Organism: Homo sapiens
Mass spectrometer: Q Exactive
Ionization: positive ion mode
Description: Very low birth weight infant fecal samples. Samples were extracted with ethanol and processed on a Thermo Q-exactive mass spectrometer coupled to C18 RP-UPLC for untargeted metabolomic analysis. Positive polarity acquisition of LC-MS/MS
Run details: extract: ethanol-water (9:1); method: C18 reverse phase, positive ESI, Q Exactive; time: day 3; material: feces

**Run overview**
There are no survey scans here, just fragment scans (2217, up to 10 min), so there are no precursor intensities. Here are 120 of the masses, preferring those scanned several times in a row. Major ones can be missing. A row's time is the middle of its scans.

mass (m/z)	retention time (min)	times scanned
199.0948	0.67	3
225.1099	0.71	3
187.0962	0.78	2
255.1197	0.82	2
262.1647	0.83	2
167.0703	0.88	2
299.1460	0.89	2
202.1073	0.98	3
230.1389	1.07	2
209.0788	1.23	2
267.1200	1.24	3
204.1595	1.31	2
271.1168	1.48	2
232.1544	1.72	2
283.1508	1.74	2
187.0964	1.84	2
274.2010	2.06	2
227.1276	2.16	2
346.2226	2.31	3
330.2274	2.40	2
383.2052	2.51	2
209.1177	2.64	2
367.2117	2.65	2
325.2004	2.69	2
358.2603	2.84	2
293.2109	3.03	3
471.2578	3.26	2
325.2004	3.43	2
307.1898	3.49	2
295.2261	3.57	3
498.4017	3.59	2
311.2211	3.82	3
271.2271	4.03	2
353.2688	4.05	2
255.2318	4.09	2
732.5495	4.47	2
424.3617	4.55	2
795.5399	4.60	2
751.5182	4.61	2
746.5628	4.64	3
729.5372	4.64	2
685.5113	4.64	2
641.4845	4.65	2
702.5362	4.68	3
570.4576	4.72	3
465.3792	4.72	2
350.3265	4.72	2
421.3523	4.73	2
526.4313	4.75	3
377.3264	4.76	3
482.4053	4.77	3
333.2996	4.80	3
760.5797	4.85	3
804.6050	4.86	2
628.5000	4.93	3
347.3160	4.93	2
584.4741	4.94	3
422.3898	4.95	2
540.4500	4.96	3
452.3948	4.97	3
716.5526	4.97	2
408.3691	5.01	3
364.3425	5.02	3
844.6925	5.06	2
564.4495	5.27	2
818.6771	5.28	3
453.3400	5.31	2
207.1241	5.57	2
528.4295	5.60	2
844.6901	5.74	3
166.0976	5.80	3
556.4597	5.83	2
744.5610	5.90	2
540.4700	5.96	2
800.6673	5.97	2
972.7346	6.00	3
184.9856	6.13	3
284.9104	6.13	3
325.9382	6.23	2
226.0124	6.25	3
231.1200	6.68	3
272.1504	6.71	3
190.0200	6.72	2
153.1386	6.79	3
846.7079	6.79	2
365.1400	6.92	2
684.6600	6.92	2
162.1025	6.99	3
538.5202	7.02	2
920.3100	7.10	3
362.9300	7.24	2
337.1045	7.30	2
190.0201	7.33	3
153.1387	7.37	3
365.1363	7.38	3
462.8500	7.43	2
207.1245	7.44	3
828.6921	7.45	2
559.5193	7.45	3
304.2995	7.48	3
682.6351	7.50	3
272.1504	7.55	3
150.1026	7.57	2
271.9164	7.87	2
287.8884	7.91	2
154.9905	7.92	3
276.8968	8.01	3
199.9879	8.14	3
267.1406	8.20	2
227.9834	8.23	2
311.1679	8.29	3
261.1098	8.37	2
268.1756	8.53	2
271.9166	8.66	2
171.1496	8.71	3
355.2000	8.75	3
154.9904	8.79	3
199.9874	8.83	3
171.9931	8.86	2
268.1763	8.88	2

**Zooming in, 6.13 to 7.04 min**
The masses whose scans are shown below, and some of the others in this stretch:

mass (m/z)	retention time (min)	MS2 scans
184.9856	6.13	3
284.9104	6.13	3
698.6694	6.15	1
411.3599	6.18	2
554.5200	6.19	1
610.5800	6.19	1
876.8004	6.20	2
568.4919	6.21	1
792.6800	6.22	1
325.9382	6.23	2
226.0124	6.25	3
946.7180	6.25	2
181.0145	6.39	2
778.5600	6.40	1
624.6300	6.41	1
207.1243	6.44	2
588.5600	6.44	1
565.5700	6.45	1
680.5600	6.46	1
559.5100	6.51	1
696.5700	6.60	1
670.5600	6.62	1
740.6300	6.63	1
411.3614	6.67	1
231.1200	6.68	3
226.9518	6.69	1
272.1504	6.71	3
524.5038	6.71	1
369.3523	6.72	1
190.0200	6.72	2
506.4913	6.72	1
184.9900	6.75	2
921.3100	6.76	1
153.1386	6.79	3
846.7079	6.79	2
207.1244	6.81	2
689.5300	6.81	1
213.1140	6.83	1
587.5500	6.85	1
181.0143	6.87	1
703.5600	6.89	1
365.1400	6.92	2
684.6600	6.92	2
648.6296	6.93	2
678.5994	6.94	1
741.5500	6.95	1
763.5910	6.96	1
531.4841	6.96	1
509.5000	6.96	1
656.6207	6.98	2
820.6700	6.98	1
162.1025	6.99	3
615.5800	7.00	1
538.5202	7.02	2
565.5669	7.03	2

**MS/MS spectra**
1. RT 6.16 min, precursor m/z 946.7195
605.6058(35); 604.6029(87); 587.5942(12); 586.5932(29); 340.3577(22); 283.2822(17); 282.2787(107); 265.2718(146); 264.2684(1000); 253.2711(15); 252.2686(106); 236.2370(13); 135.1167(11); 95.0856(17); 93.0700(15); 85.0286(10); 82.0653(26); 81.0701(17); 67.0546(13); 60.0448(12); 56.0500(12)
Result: Likely formula C52H99NO13 ([M+H]+, ion C52H100NO13+). Class: Sphingolipids.
Peak formulas, by exact mass: 604.6029: C40H78NO2+; 282.2787: C18H36NO+; 264.2684: C18H34N+; 252.2686: C17H34N+

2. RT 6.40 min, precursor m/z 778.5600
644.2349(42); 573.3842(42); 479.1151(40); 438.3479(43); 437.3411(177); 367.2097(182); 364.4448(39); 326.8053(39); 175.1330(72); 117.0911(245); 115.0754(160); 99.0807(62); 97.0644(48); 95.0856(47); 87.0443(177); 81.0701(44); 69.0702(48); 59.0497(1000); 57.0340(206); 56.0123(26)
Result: By mass alone: 87.0443 C4H7O2+, 59.0497 C3H7O+, 57.0340 C3H5O+.

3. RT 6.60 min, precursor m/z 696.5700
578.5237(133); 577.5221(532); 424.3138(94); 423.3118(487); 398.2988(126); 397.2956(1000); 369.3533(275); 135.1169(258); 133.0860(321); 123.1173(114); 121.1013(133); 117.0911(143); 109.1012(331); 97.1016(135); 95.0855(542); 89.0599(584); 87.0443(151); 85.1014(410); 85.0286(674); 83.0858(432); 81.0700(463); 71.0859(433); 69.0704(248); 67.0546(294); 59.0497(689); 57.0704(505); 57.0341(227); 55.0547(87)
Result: Ion formula probably C39H79NNaO7+. Another ion of the same compound would help confirm this.
Peak formulas, by exact mass: 577.5221: C37H69O4+; 369.3533: C27H45+; 135.1169: C10H15+; 123.1173: C9H15+; 121.1013: C9H13+; 117.0911: C6H13O2+; 109.1012: C8H13+; 97.1016: C7H13+; 95.0855: C7H11+; 87.0443: C4H7O2+; 85.1014: C6H13+; 85.0286: C4H5O2+; 83.0858: C6H11+; 81.0700: C6H9+; 71.0859: C5H11+; 69.0704: C5H9+; 67.0546: C5H7+; 59.0497: C3H7O+; 57.0704: C4H9+; 57.0341: C3H5O+; 55.0547: C4H7+

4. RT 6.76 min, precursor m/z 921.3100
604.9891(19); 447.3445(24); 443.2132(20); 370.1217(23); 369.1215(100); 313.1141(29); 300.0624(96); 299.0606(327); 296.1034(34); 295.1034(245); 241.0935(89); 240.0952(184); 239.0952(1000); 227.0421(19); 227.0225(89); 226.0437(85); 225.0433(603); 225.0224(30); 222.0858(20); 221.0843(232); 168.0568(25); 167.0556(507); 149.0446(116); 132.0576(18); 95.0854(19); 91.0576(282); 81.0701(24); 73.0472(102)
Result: Likely siloxane background ion.

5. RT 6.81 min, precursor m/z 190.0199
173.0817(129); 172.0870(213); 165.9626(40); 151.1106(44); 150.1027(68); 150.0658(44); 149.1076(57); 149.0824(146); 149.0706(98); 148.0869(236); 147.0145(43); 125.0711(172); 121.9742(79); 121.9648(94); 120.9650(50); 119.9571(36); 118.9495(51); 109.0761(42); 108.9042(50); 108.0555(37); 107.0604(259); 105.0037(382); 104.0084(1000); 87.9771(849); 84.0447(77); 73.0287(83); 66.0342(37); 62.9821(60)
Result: Unassigned.

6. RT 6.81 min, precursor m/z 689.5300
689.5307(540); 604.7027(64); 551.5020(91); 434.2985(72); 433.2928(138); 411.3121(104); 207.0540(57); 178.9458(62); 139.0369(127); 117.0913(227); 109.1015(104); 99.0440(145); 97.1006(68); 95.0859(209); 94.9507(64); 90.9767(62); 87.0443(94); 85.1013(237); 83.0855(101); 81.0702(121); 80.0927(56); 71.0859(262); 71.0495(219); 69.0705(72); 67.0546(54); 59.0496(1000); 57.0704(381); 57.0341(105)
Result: By mass alone: 109.1015 C8H13+, 97.1006 C7H13+, 95.0859 C7H11+, 87.0443 C4H7O2+, 85.1013 C6H13+, 83.0855 C6H11+, 81.0702 C6H9+, 71.0859 C5H11+, 69.0705 C5H9+, 67.0546 C5H7+, 59.0496 C3H7O+, 57.0704 C4H9+, 57.0341 C3H5O+. Candidate ion formulas, none certain: C37H73N2O9+, score 0.09.

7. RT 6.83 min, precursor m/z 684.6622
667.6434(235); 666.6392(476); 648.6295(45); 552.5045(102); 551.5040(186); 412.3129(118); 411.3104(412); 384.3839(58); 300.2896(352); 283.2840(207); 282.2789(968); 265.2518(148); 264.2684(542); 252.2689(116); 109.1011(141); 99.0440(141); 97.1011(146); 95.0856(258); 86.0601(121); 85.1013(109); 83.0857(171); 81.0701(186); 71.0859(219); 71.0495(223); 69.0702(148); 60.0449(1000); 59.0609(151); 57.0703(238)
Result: The fragments point to ceramide: Cer 18:1;O2/28:2, C46H87NO3, [M+H-H2O]+. Double-bond positions are not determined.
Peak formulas, by exact mass: 384.3839: C24H50NO2+; 300.2896: C18H38NO2+; 282.2789: C18H36NO+; 265.2518: C18H33O+; 264.2684: C18H34N+; 252.2689: C17H34N+; 109.1011: C8H13+; 99.0440: C5H7O2+; 97.1011: C7H13+; 95.0856: C7H11+; 86.0601: C4H8NO+; 85.1013: C6H13+; 83.0857: C6H11+; 81.0701: C6H9+; 71.0859: C5H11+; 71.0495: C4H7O+; 69.0702: C5H9+; 60.0449: C2H6NO+; 57.0703: C4H9+

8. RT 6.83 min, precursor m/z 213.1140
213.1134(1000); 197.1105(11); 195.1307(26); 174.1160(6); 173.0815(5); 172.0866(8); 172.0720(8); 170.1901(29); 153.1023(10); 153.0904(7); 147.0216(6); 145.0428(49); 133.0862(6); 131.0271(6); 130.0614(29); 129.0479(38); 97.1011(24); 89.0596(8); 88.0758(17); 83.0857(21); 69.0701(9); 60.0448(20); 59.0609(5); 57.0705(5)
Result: By mass alone: 172.0866 C10H10N3+, 97.1011 C7H13+, 83.0857 C6H11+, 69.0701 C5H9+, 59.0609 C2H7N2+, 57.0705 C4H9+.

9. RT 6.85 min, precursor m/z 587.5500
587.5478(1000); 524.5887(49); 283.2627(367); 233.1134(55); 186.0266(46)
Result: Likely inorganic or metal-containing ion. This scan alone may not settle the call.

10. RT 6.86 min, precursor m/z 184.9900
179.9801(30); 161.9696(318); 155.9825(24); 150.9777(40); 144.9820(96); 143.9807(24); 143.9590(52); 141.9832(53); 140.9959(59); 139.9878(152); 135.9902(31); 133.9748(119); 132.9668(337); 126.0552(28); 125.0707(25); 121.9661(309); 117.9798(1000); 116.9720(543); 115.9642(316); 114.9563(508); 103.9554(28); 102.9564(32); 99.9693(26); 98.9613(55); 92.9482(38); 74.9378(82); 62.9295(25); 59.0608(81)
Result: Likely inorganic or metal-containing ion.

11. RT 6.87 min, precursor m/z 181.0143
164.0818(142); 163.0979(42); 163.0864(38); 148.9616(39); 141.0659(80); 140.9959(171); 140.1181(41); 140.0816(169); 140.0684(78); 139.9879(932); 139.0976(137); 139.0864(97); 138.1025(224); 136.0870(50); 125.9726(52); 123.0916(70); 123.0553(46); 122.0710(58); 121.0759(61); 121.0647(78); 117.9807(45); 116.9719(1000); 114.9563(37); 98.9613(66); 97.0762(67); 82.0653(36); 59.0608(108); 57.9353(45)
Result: Likely nickel adduct ion: NiC6H9N3+.

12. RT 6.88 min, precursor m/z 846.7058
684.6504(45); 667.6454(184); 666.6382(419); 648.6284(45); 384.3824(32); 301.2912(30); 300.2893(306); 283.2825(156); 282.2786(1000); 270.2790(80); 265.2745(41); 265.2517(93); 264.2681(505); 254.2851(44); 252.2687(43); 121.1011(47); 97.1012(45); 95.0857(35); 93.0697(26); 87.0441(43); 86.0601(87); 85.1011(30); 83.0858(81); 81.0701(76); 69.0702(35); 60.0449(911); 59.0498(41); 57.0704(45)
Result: Likely formula C48H95NO10 ([M+H]+, ion C48H96NO10+).
Peak formulas, by exact mass: 684.6504: C42H86NO5+; 666.6382: C42H84NO4+; 648.6284: C42H82NO3+; 300.2893: C18H38NO2+; 282.2786: C18H36NO+; 270.2790: C17H36NO+; 265.2517: C18H33O+; 264.2681: C18H34N+; 254.2851: C17H36N+; 252.2687: C17H34N+; 121.1011: C9H13+; 97.1012: C7H13+; 87.0441: C4H7O2+; 86.0601: C4H8NO+; 83.0858: C6H11+; 81.0701: C6H9+; 60.0449: C2H6NO+; 59.0498: C3H7O+; 57.0704: C4H9+

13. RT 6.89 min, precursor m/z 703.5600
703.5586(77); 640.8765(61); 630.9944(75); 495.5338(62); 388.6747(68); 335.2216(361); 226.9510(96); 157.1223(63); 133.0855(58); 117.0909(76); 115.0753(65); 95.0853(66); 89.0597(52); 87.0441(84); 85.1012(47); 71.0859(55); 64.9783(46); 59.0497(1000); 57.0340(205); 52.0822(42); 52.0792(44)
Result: Ion formula probably C45H76NaO4+. This scan alone may not settle the call.
Peak formulas, by exact mass: 703.5586: C45H76NaO4+ precursor; 157.1223: C9H17O2+; 117.0909: C6H13O2+; 115.0753: C6H11O2+; 95.0853: C7H11+; 87.0441: C4H7O2+; 85.1012: C6H13+; 71.0859: C5H11+; 59.0497: C3H7O+; 57.0340: C3H5O+

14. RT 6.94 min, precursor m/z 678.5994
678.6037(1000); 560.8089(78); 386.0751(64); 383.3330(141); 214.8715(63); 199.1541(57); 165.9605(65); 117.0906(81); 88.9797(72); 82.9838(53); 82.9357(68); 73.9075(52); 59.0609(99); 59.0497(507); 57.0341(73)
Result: By mass alone: 59.0609 C2H7N2+, 59.0497 C3H7O+, 57.0341 C3H5O+.

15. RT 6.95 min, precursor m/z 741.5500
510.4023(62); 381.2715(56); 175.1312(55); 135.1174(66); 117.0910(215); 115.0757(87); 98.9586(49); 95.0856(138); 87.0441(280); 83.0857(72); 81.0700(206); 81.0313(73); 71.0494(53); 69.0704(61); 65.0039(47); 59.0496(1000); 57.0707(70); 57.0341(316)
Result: By mass alone: 135.1174 C10H15+, 95.0856 C7H11+, 87.0441 C4H7O2+, 83.0857 C6H11+, 81.0700 C6H9+, 69.0704 C5H9+, 59.0496 C3H7O+, 57.0707 C4H9+, 57.0341 C3H5O+.

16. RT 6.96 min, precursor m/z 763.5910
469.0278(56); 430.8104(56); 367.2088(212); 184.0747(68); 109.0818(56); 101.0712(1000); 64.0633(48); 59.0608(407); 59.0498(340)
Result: By mass alone: 101.0712 C4H9N2O+, 59.0608 C2H7N2+, 59.0498 C3H7O+.

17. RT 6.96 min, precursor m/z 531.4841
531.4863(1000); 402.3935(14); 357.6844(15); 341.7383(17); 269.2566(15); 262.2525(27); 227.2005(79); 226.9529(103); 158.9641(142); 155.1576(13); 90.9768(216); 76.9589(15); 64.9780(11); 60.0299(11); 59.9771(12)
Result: Ion formula C32H64N2NaO2+; adduct and structure open. Another ion of the same compound would help confirm this.

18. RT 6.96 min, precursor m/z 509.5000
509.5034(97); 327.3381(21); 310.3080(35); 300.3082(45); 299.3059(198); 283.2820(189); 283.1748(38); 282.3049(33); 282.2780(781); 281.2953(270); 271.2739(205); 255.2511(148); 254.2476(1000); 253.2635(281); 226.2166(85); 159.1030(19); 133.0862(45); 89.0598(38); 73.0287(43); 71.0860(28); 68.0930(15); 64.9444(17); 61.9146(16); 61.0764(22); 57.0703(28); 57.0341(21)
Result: Likely N-[2-(tetradecanoylamino)ethyl]hexadecanamide, CCCCCCCCCCCCCCCC(=O)NCCNC(=O)CCCCCCCCCCCCC or a close isomer (C32H64N2O2, [M+H]+).
Peak formulas, by exact mass: 509.5034: C32H65N2O2+ precursor; 299.3059: C18H39N2O+; 282.2780: C18H36NO+; 281.2953: C18H37N2+; 271.2739: C16H35N2O+; 254.2476: C16H32NO+; 253.2635: C16H33N2+; 226.2166: C14H28NO+; 73.0287: C3H5O2+

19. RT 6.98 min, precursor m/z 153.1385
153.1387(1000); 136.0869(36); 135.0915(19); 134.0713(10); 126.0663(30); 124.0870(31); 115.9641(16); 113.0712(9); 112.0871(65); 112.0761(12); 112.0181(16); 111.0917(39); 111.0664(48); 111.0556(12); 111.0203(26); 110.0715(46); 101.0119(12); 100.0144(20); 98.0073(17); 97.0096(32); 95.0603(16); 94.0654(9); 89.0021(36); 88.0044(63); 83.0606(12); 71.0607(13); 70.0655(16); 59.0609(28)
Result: Ion formula probably C9H17N2+. This scan alone may not settle the call.

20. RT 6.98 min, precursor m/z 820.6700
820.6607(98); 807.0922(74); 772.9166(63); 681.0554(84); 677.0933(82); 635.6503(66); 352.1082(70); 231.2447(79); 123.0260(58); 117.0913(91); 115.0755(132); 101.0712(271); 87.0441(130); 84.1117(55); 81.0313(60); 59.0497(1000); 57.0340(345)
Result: By mass alone: 101.0712 C4H9N2O+, 87.0441 C4H7O2+, 59.0497 C3H7O+, 57.0340 C3H5O+.

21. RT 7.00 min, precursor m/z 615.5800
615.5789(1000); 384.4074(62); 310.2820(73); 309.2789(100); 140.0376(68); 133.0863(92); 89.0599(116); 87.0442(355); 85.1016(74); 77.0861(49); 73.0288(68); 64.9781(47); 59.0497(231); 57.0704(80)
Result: Likely inorganic or metal-containing ion. This scan alone may not settle the call.

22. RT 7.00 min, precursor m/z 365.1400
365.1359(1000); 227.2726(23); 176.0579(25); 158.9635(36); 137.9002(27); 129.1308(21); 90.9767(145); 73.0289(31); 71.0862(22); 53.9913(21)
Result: By mass alone: 73.0289 C3H5O2+, 71.0862 C5H11+.

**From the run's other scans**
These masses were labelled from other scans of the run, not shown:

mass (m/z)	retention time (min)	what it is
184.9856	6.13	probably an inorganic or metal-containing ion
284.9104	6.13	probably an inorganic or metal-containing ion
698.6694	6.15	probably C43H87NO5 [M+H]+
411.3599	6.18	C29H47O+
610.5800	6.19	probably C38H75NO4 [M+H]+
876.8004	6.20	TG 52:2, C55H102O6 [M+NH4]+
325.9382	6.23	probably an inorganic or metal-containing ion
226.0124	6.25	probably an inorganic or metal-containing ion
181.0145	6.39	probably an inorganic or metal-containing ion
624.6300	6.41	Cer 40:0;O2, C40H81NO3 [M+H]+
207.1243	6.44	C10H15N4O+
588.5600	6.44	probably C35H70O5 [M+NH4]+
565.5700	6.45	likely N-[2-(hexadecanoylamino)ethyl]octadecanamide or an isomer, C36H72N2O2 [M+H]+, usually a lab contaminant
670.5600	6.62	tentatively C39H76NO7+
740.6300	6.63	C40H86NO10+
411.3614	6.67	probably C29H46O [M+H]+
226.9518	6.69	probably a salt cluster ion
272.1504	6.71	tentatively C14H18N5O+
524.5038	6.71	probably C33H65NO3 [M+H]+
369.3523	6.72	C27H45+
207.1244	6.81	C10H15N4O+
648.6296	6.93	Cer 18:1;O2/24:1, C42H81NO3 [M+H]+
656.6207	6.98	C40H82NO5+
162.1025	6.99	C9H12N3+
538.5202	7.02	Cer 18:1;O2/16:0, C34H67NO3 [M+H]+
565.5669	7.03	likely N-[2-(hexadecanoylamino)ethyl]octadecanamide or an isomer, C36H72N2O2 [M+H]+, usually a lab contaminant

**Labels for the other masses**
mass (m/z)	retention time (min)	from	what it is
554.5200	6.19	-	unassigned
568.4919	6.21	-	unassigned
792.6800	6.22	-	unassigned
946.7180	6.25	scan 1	probably C52H99NO13 [M+H]+
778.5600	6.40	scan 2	unassigned
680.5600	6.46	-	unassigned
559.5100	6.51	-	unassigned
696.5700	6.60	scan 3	tentatively C39H79NNaO7+
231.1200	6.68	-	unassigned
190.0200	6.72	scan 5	unassigned
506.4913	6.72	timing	probably [M+H-H2O]+ of the molecule that gives 524.5038 (C33H65NO3)
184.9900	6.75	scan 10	probably an inorganic or metal-containing ion
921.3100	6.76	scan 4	probably a siloxane background ion
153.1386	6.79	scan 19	tentatively C9H17N2+
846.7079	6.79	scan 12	probably C48H95NO10 [M+H]+
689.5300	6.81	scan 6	unassigned
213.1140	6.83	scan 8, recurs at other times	unassigned (perhaps background, or a peak's tail)
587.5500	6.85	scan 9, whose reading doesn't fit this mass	unassigned
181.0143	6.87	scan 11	probably a nickel adduct ion
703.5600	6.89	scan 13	tentatively C45H76NaO4+
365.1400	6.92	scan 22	unassigned
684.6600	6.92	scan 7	Cer 18:1;O2/28:2, C46H87NO3 [M+H-H2O]+
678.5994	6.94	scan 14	unassigned
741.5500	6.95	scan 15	unassigned
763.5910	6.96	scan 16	unassigned
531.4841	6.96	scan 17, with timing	probably [M+Na]+ of the molecule that gives 509.5000 (C32H64N2O2), usually a lab contaminant
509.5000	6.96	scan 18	likely N-[2-(tetradecanoylamino)ethyl]hexadecanamide or an isomer, C32H64N2O2 [M+H]+, usually a lab contaminant
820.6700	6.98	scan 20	unassigned
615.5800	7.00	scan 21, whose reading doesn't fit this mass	unassigned

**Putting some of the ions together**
- At 6.71 min, 2 masses probably come from one molecule, C33H65NO3: 524.5038 [M+H]+ and 506.4913 [M+H-H2O]+.
- At 6.96 min, 2 masses probably come from one molecule, likely N-[2-(tetradecanoylamino)ethyl]hexadecanamide or an isomer (C32H64N2O2), usually a lab contaminant: 509.5000 [M+H]+ and 531.4841 [M+Na]+.